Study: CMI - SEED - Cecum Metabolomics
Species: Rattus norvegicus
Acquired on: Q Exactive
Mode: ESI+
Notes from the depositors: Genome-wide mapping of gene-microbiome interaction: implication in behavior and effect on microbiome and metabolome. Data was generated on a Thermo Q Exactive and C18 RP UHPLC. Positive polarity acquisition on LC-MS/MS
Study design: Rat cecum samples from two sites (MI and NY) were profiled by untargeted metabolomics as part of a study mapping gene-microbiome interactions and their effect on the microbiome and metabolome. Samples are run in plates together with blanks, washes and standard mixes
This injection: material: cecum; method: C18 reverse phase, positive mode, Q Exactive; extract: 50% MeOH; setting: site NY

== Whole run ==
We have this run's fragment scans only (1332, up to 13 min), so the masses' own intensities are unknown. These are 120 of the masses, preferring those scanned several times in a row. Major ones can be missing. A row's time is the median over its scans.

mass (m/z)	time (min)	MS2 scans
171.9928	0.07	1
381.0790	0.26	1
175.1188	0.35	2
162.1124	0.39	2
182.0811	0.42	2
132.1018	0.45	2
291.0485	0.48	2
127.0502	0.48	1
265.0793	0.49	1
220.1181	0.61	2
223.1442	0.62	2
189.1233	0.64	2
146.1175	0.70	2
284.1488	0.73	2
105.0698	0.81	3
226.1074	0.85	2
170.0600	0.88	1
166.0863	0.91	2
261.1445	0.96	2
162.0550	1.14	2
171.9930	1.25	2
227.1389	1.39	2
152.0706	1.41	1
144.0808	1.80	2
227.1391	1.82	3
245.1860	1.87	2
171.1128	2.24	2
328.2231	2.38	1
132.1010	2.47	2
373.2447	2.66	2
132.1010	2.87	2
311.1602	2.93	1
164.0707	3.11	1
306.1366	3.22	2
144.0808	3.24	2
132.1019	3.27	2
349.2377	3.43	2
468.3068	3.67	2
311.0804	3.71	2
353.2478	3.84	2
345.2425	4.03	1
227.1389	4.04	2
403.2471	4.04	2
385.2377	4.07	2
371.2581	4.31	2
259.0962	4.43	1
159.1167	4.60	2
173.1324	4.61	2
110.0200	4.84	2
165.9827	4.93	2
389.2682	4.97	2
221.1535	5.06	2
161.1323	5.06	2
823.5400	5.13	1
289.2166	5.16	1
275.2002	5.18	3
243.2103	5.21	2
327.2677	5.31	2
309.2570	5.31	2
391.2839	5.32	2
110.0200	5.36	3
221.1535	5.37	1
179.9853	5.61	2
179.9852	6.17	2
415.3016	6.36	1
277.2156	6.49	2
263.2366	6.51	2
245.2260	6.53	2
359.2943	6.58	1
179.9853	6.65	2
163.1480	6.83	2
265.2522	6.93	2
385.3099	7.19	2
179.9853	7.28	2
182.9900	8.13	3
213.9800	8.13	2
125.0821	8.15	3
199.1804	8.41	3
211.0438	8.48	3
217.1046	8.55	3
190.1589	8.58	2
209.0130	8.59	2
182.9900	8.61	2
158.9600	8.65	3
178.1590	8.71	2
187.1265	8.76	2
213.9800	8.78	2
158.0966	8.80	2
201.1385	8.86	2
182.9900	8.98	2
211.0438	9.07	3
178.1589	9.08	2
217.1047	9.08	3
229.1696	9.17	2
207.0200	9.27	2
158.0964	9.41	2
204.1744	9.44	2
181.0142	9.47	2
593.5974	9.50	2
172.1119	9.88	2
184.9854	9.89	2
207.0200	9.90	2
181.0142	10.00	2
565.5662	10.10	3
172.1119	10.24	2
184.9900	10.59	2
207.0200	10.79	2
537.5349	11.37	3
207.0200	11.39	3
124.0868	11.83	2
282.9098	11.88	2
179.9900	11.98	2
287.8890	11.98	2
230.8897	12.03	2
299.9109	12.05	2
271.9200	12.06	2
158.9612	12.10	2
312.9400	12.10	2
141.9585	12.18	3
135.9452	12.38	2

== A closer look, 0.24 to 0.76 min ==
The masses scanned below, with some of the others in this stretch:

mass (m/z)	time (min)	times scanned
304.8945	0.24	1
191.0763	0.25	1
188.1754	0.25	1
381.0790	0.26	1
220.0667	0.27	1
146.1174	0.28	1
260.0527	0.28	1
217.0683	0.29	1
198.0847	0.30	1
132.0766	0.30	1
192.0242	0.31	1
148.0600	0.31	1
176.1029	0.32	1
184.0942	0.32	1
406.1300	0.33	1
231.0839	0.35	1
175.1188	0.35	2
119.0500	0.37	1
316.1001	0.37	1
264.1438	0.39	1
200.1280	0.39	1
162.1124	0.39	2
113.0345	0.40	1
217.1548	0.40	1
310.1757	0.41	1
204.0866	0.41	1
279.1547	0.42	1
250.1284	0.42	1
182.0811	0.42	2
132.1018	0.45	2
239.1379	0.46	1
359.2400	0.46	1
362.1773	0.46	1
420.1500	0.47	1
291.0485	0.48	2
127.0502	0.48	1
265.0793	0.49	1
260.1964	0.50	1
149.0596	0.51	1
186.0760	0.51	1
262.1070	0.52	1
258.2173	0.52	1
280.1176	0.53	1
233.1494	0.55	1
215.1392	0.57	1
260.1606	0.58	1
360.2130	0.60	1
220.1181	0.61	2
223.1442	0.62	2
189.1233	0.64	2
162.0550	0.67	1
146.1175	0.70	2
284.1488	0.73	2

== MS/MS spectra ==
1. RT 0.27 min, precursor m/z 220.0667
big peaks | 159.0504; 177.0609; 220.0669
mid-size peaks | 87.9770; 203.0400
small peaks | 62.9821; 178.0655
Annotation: Mass differences fit NH3 to 203.0400, HNCO to 177.0609.

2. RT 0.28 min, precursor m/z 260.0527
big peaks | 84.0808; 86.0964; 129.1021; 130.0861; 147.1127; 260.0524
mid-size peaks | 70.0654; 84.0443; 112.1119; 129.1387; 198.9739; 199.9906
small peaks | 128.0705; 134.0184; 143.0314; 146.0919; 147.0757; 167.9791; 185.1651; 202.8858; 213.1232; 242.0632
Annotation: Tentative composition C11H11NNaO5+. Another ion of the same compound would help confirm this.

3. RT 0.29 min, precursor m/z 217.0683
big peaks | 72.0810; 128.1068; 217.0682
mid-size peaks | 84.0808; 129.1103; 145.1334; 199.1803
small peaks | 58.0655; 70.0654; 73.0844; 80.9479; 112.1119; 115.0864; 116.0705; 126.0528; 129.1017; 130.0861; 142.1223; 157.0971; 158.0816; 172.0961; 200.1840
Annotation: Small ions: 70.0654 C4H8N+.

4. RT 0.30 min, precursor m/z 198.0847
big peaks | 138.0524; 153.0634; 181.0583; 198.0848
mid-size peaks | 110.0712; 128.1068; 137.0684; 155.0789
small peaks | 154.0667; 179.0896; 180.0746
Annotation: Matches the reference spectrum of Citrulline. Formula C6H13N3O3, ion [M+Na]+, structure NC(=O)NCCCC(N)C(=O)O. Belongs to Organic acids and derivatives > Carboxylic acids and derivatives.
Peaks: 137.0684 C5H10N2NaO+ loss of CH3NO2; 138.0524 C5H9NNaO2+ loss of CH4N2O; 153.0634 C5H10N2NaO2+ loss of CH3NO; 155.0789 C5H12N2NaO2+ loss of HNCO; 180.0746 C6H11N3NaO2+ loss of H2O; 181.0583 C6H10N2NaO3+ loss of NH3; 198.0848 C6H13N3NaO3+ precursor

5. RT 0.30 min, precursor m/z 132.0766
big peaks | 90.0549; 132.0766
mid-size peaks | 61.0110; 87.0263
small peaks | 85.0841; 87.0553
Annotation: Likely Creatine, CN(CC(=O)O)C(=N)N (C4H9N3O2, [M+H]+). Class: Carboxylic acids and derivatives.
Possible structures for C4H9N3O2 [M+H]+ (probability): Creatine, CN(CC(=O)O)C(=N)N (0.81); none of these (0.19)
Peaks: 90.0549 C3H8NO2+ loss of CH2N2; 132.0766 C4H10N3O2+ precursor

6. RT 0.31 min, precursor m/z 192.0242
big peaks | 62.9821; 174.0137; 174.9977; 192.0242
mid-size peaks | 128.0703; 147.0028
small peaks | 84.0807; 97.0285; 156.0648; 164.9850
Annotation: Mass differences fit NH3 to 174.9977, H2O to 174.0137, CH3NO to 147.0028, C5H7NO3 to 62.9821.

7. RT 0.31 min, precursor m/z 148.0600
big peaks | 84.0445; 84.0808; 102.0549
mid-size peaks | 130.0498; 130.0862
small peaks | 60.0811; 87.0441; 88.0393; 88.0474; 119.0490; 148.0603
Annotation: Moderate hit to glutamic acid, NC(CCC(=O)O)C(=O)O; C5H9NO4 as [M+H]+. The formula is firmer than the structure. Class: Carboxylic acids and derivatives.
Peaks: 84.0445 C4H6NO+ loss of CH2O2 + H2O; 102.0549 C4H8NO2+ loss of CH2O2; 130.0498 C5H8NO3+ loss of H2O; 148.0603 C5H10NO4+ precursor

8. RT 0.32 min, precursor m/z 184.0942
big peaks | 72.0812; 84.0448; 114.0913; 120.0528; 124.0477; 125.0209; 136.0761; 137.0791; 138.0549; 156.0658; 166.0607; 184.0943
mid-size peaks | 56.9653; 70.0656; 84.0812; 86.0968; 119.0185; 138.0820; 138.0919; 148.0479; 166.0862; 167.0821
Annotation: Composition C7H15NNaO3+; not identified further. A better scan would help confirm this.

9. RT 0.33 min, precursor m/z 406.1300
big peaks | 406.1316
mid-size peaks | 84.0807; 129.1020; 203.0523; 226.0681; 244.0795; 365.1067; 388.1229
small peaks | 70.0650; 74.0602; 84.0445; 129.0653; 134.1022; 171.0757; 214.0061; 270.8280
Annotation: Tentative composition C14H25NNaO11+. A better scan would help confirm this.
Possible structures for C14H25NO11 [M+Na]+ (probability): Glycan Lacto-N-biose, CC(=O)NC1C(O)OC(CO)C(O)C1OC1OC(CO)C(O)C(O)C1O (0.22); beta-GalpNAc-(1->2)-Galp, CC(=O)NC1C(OC2C(O)OC(CO)C(O)C2O)OC(CO)C(O)C1O (0.08); GlcNAcbeta1-3Galbeta, CC(=O)NC1C(OC2C(O)C(O)OC(CO)C2O)OC(CO)C(O)C1O (0.06); Gal.beta.1-4GlcNAc, CC(=O)NC1C(O)OC(CO)C(OC2OC(CO)C(O)C(O)C2O)C1O (0.05); CC(=O)NC1C(OCC(=O)C(O)C(O)C(O)CO)OC(CO)C(O)C1O (0.03); none of these (0.56)
Peaks: 70.0650 C4H8N+; 74.0602 C3H8NO+; 84.0445 C4H6NO+; 84.0807 C5H10N+; 203.0523 C6H12NaO6+; 226.0681 C8H13NNaO5+; 244.0795 C8H15NNaO6+; 406.1316 C14H25NNaO11+ precursor

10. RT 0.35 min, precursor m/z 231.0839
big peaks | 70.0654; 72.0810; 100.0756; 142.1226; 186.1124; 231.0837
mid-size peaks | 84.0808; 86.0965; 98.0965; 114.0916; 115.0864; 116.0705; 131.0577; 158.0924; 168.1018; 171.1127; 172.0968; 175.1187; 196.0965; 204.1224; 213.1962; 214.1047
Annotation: Small ions: 158.0924 C6H12N3O2+, 115.0864 C5H11N2O+, 100.0756 C5H10NO+, 84.0808 C5H10N+, 72.0810 C4H10N+, 70.0654 C4H8N+.

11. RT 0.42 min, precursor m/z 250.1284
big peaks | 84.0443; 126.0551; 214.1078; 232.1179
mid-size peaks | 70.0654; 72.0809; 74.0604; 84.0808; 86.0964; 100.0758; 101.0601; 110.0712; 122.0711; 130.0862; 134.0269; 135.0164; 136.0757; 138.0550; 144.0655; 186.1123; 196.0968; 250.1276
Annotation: C10H20NO6+; most likely C10H19NO6 as [M+H]+. No structure assigned.
Possible structures for C10H19NO6 [M+H]+ (probability): CCCC(=O)NC1C(O)OC(CO)C(O)C1O (0.12); Conagenin, CC(O)C(C)C(O)C(=O)NC(C)(CO)C(=O)O (0.06); CC(C)C(=O)NC(C=O)C(O)C(O)C(O)CO (0.06); CCCC(=O)NC(C=O)C(O)C(O)C(O)CO (0.04); none of these (0.72)
Peaks: 70.0654 C4H8N+; 72.0809 C4H10N+; 74.0604 C3H8NO+; 84.0443 C4H6NO+; 84.0808 C5H10N+; 86.0964 C5H12N+; 100.0758 C5H10NO+; 101.0601 C5H9O2+; 126.0551 C6H8NO2+; 130.0862 C6H12NO2+; 136.0757 C8H10NO+; 138.0550 C7H8NO2+; 144.0655 C6H10NO3+; 186.1123 C9H16NO3+ loss of CH2O2 + H2O; 196.0968 C10H14NO3+ loss of 3 H2O; 214.1078 C10H16NO4+ loss of 2 H2O; 232.1179 C10H18NO5+ loss of H2O; 250.1276 C10H20NO6+ precursor

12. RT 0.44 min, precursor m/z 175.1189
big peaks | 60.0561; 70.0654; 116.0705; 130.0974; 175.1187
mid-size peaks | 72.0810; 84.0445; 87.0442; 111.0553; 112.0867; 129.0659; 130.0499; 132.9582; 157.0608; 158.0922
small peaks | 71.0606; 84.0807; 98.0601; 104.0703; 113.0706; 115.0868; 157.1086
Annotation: C6H14N4O2, seen as [M+H]+. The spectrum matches Arginine, N=C(N)NCCCC(N)C(=O)O (MSI level 2). Class: Organic acids and derivatives / Carboxylic acids and derivatives.
Peaks: 70.0654 C4H8N+; 72.0810 C4H10N+; 112.0867 C5H10N3+ loss of CH5NO2; 113.0706 C5H9N2O+ loss of CH6N2O; 115.0868 C5H11N2O+ loss of CH4N2O; 116.0705 C5H10NO2+ from *CCCC(N)C(=O)O; 130.0974 C5H12N3O+ loss of CH3NO; 157.1086 C6H13N4O+ loss of H2O; 158.0922 C6H12N3O2+ loss of NH3; 175.1187 C6H15N4O2+ precursor

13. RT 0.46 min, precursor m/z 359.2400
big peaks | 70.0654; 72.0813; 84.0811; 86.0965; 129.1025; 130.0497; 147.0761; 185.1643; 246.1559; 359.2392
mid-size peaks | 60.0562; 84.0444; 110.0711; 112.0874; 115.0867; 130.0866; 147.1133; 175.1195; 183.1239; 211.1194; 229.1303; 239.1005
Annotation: C15H31N6O4+; most likely C15H30N6O4 as [M+H]+. No structure assigned. Class: Polypeptides.
Peaks: 70.0654 C4H8N+; 72.0813 C4H10N+; 84.0444 C4H6NO+; 84.0811 C5H10N+; 86.0965 C5H12N+; 110.0711 C5H8N3+; 112.0874 C5H10N3+; 115.0867 C5H11N2O+; 129.1025 C6H13N2O+; 130.0497 C5H8NO3+; 130.0866 C6H12NO2+; 147.0761 C5H11N2O3+; 147.1133 C6H15N2O2+; 175.1195 C6H15N4O2+; 183.1239 C8H15N4O+; 185.1643 C10H21N2O+; 211.1194 C9H15N4O2+; 229.1303 C9H17N4O3+; 246.1559 C9H20N5O3+; 359.2392 C15H31N6O4+ precursor

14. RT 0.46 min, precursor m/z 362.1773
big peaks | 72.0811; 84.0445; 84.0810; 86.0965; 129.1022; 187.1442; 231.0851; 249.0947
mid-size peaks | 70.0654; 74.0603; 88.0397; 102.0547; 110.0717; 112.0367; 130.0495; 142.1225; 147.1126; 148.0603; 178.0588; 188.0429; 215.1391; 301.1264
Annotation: Small ions: 148.0603 C5H10NO4+, 147.1126 C6H15N2O2+, 142.1225 C8H16NO+, 130.0495 C5H8NO3+, 129.1022 C6H13N2O+, 102.0547 C4H8NO2+, 88.0397 C3H6NO2+, 86.0965 C5H12N+, 84.0810 C5H10N+, 84.0445 C4H6NO+, 74.0603 C3H8NO+, 72.0811 C4H10N+, 70.0654 C4H8N+.

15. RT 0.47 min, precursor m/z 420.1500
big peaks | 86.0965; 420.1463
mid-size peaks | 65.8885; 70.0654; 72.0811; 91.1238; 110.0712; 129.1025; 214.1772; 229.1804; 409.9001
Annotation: Small ions: 129.1025 C6H13N2O+, 110.0712 C5H8N3+, 86.0965 C5H12N+, 72.0811 C4H10N+, 70.0654 C4H8N+.

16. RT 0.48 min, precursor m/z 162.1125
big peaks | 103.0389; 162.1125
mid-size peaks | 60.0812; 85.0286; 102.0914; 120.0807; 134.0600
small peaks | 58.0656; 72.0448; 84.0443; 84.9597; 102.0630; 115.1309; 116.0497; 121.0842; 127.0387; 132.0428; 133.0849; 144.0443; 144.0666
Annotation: Composition C7H16NO3+; not identified further. Class: Organonitrogen compounds.
Peaks: 58.0656 C3H8N+; 60.0812 C3H10N+; 84.0443 C4H6NO+; 85.0286 C4H5O2+; 102.0914 C5H12NO+ loss of C2H4O2; 103.0389 C4H7O3+ loss of C3H9N; 133.0849 C6H13O3+ loss of CH3N; 162.1125 C7H16NO3+ precursor

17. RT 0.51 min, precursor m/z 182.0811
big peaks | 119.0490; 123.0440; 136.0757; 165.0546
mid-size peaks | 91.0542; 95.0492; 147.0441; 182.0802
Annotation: Tyrosine, C9H11NO3, [M+H]+, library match (level 2). SMILES c1(CC(N)C(=O)O)ccc(O)cc1. Class: Organic acids and derivatives > Carboxylic acids and derivatives.
Peaks: 91.0542 C7H7+ loss of C2H5NO3; 95.0492 C6H7O+ loss of C3H5NO2; 119.0490 C8H7O+ loss of CH5NO2; 123.0440 C7H7O2+ loss of C2H5NO; 136.0757 C8H10NO+ loss of CH2O2; 147.0441 C9H7O2+ loss of H2O + NH3; 165.0546 C9H9O3+ loss of NH3; 182.0802 C9H12NO3+ precursor

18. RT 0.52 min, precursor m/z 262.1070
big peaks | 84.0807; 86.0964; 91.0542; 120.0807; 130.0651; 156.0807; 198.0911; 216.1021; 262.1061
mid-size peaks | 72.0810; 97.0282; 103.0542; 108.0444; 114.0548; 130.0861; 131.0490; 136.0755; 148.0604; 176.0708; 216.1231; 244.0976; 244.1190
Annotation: Composition C14H16NO4+; not identified further. Class: Carboxylic acids and derivatives.
Peaks: 72.0810 C4H10N+; 84.0807 C5H10N+; 91.0542 C7H7+; 97.0282 C5H5O2+; 103.0542 C8H7+; 108.0444 C6H6NO+; 114.0548 C5H8NO2+; 120.0807 C8H10N+; 130.0651 C9H8N+; 130.0861 C6H12NO2+; 131.0490 C9H7O+; 136.0755 C8H10NO+; 148.0604 C5H10NO4+; 156.0807 C11H10N+; 176.0708 C10H10NO2+ loss of C4H6O2; 198.0911 C13H12NO+ loss of CH2O2 + H2O; 216.1021 C13H14NO2+ loss of CH2O2; 244.0976 C14H14NO3+ loss of H2O; 262.1061 C14H16NO4+ precursor

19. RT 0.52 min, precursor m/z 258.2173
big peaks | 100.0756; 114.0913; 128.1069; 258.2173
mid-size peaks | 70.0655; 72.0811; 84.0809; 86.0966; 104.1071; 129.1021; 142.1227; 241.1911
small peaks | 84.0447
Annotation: C13H28N3O2+; most likely C13H27N3O2 as [M+H]+. No structure assigned.
Possible structures for C13H27N3O2 [M+H]+ (probability): CCCC(=O)NCCCCNCCCNC(C)=O (in silico) (0.12); CCCC(=O)NCCCNCCCCNC(C)=O (in silico) (0.07); none of these (0.81)
Peaks: 70.0655 C4H8N+; 72.0811 C4H10N+; 84.0809 C5H10N+; 86.0966 C5H12N+; 100.0756 C5H10NO+; 104.1071 C5H14NO+; 114.0913 C6H12NO+; 128.1069 C7H14NO+; 129.1021 C6H13N2O+; 142.1227 C8H16NO+; 241.1911 C13H25N2O2+ loss of NH3; 258.2173 C13H28N3O2+ precursor

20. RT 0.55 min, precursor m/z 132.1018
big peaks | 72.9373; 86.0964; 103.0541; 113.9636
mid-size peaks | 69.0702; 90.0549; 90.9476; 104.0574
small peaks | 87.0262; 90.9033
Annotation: Composition C6H14NO2+; not identified further. Class: Carboxylic acids and derivatives. May be an in-source fragment.
Peaks: 69.0702 C5H9+ loss of CH5NO2; 86.0964 C5H12N+ loss of CH2O2; 90.0549 C3H8NO2+ loss of C3H6

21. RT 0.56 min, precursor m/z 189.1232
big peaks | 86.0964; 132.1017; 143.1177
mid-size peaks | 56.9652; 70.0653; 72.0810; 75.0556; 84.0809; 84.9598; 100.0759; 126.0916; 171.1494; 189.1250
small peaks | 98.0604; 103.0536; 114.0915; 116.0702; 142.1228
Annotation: C8H16N2O3, [M+H]+: Gly-Ile or an isomer (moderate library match). CCC(C)C(NC(=O)CN)C(=O)O Could also be Gly-Leu (CC(C)CC(NC(=O)CN)C(=O)O). Class: Organic acids and derivatives / Carboxylic acids and derivatives.
Peaks: 70.0653 C4H8N+; 72.0810 C4H10N+; 75.0556 C2H7N2O+; 84.0809 C5H10N+; 86.0964 C5H12N+; 116.0702 C5H10NO2+ loss of C3H7NO; 126.0916 C7H12NO+ loss of CH5NO2; 132.1017 C6H14NO2+ loss of C2H3NO; 143.1177 C7H15N2O+ loss of CH2O2; 189.1250 C8H17N2O3+ precursor

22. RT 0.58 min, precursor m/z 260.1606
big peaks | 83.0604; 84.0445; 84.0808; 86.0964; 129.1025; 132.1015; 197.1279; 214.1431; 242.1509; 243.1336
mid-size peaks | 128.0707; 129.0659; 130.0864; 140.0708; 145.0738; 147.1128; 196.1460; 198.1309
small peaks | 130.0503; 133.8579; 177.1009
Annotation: C11H22N3O4+; most likely C11H21N3O4 as [M+H]+. No structure assigned. Class: Carboxylic acids and derivatives.
Peaks: 83.0604 C4H7N2+; 84.0445 C4H6NO+; 84.0808 C5H10N+; 86.0964 C5H12N+; 128.0707 C6H10NO2+; 129.0659 C5H9N2O2+; 129.1025 C6H13N2O+; 130.0503 C5H8NO3+; 130.0864 C6H12NO2+; 132.1015 C6H14NO2+; 140.0708 C7H10NO2+; 147.1128 C6H15N2O2+; 197.1279 C10H17N2O2+ loss of CH5NO2; 243.1336 C11H19N2O4+ loss of NH3

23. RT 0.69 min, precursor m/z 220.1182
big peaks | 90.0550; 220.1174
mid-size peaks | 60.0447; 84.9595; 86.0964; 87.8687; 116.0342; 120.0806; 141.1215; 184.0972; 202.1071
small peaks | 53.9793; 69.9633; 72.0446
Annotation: [M+H]+ of C9H17NO5. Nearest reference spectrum pantothenic acid, CC(C)(CO)C(O)C(=O)NCCC(=O)O; the fit is partial, so an isomer is as likely. Compound class: Organic oxygen compounds > Organooxygen compounds.
Peaks: 72.0446 C3H6NO+; 90.0550 C3H8NO2+; 116.0342 C4H6NO3+; 184.0972 C9H14NO3+ loss of 2 H2O; 202.1071 C9H16NO4+ loss of H2O; 220.1174 C9H18NO5+ precursor

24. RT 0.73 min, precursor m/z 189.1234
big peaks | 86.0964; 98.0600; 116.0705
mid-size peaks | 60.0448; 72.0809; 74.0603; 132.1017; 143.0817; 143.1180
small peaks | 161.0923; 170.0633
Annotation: C8H17N2O3+; most likely C8H16N2O3 as [M+H]+. No structure assigned. Class: Carboxylic acids and derivatives.
Peaks: 60.0448 C2H6NO+; 72.0809 C4H10N+; 74.0603 C3H8NO+; 86.0964 C5H12N+; 98.0600 C5H8NO+ loss of C3H9NO2; 116.0705 C5H10NO2+ loss of C3H7NO; 132.1017 C6H14NO2+ loss of C2H3NO; 143.0817 C6H11N2O2+ loss of C2H6O; 143.1180 C7H15N2O+ loss of CH2O2

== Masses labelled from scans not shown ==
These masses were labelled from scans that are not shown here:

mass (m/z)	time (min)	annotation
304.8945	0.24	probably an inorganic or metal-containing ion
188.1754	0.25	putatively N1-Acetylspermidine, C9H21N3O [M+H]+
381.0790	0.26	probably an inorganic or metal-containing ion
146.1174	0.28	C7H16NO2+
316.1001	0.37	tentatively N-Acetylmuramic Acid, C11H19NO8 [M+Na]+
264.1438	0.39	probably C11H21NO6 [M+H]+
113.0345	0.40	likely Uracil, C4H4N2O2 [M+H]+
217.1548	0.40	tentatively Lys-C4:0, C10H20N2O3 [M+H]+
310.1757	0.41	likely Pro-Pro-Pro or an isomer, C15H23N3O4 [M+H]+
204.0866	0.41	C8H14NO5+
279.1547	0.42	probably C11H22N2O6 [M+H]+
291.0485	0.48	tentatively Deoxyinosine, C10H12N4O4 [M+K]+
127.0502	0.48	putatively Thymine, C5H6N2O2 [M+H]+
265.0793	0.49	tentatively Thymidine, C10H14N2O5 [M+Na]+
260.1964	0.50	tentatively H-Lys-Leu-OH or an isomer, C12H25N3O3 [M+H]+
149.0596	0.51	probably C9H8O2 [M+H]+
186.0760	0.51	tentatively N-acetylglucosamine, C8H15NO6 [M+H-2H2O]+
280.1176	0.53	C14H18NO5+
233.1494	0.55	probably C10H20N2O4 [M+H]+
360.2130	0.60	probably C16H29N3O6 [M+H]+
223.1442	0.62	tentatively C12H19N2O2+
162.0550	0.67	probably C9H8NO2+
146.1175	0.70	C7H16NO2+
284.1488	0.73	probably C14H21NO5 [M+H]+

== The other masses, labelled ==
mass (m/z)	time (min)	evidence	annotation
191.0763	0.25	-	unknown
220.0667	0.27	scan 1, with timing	probably [M+2Na-H]+ of the molecule that gives 198.0847 (putatively Citrulline)
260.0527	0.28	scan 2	tentatively C11H11NNaO5+
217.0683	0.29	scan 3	unknown
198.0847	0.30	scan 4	putatively Citrulline, C6H13N3O3 [M+Na]+
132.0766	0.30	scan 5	likely Creatine, C4H9N3O2 [M+H]+
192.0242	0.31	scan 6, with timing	probably [M+2Na-H]+ of the molecule that gives 148.0600 (tentatively glutamic acid or an isomer)
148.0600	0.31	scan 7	tentatively glutamic acid or an isomer, C5H9NO4 [M+H]+
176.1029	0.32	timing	probably [M+H]+ of the molecule that gives 198.0847 (putatively Citrulline)
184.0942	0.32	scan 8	probably C7H15NNaO3+
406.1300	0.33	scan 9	tentatively C14H25NNaO11+
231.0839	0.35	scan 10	unknown
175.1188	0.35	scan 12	putatively Arginine, C6H14N4O2 [M+H]+
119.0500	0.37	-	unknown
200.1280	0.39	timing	probably [M+H-NH3]+ of the molecule that gives 217.1548 (tentatively Lys-C4:0)
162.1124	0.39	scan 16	C7H16NO3+
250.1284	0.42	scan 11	probably C10H19NO6 [M+H]+
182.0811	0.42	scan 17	putatively Tyrosine, C9H11NO3 [M+H]+
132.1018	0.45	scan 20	C6H14NO2+
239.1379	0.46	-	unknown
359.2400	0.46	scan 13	probably C15H30N6O4 [M+H]+
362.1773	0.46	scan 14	unknown
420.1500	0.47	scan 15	unknown
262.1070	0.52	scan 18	C14H16NO4+
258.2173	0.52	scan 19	probably C13H27N3O2 [M+H]+
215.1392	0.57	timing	probably [M+H-H2O]+ of the molecule that gives 233.1494 (C10H20N2O4)
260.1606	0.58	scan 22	probably C11H21N3O4 [M+H]+
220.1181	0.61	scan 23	tentatively pantothenic acid or an isomer, C9H17NO5 [M+H]+
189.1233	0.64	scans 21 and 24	tentatively Gly-Ile or an isomer, C8H16N2O3 [M+H]+

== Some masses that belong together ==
- At 0.30 min, 3 masses probably come from one molecule, putatively Citrulline (C6H13N3O3): 198.0847 [M+Na]+, 176.1029 [M+H]+ and 220.0667 [M+2Na-H]+.
- At 0.31 min, 2 masses probably come from one molecule, tentatively glutamic acid or an isomer (C5H9NO4): 148.0600 [M+H]+ and 192.0242 [M+2Na-H]+.
- At 0.40 min, 2 masses probably come from one molecule, tentatively Lys-C4:0 (C10H20N2O3): 217.1548 [M+H]+ and 200.1280 [M+H-NH3]+.
- At 0.55 min, 2 masses probably come from one molecule, C10H20N2O4: 233.1494 [M+H]+ and 215.1392 [M+H-H2O]+.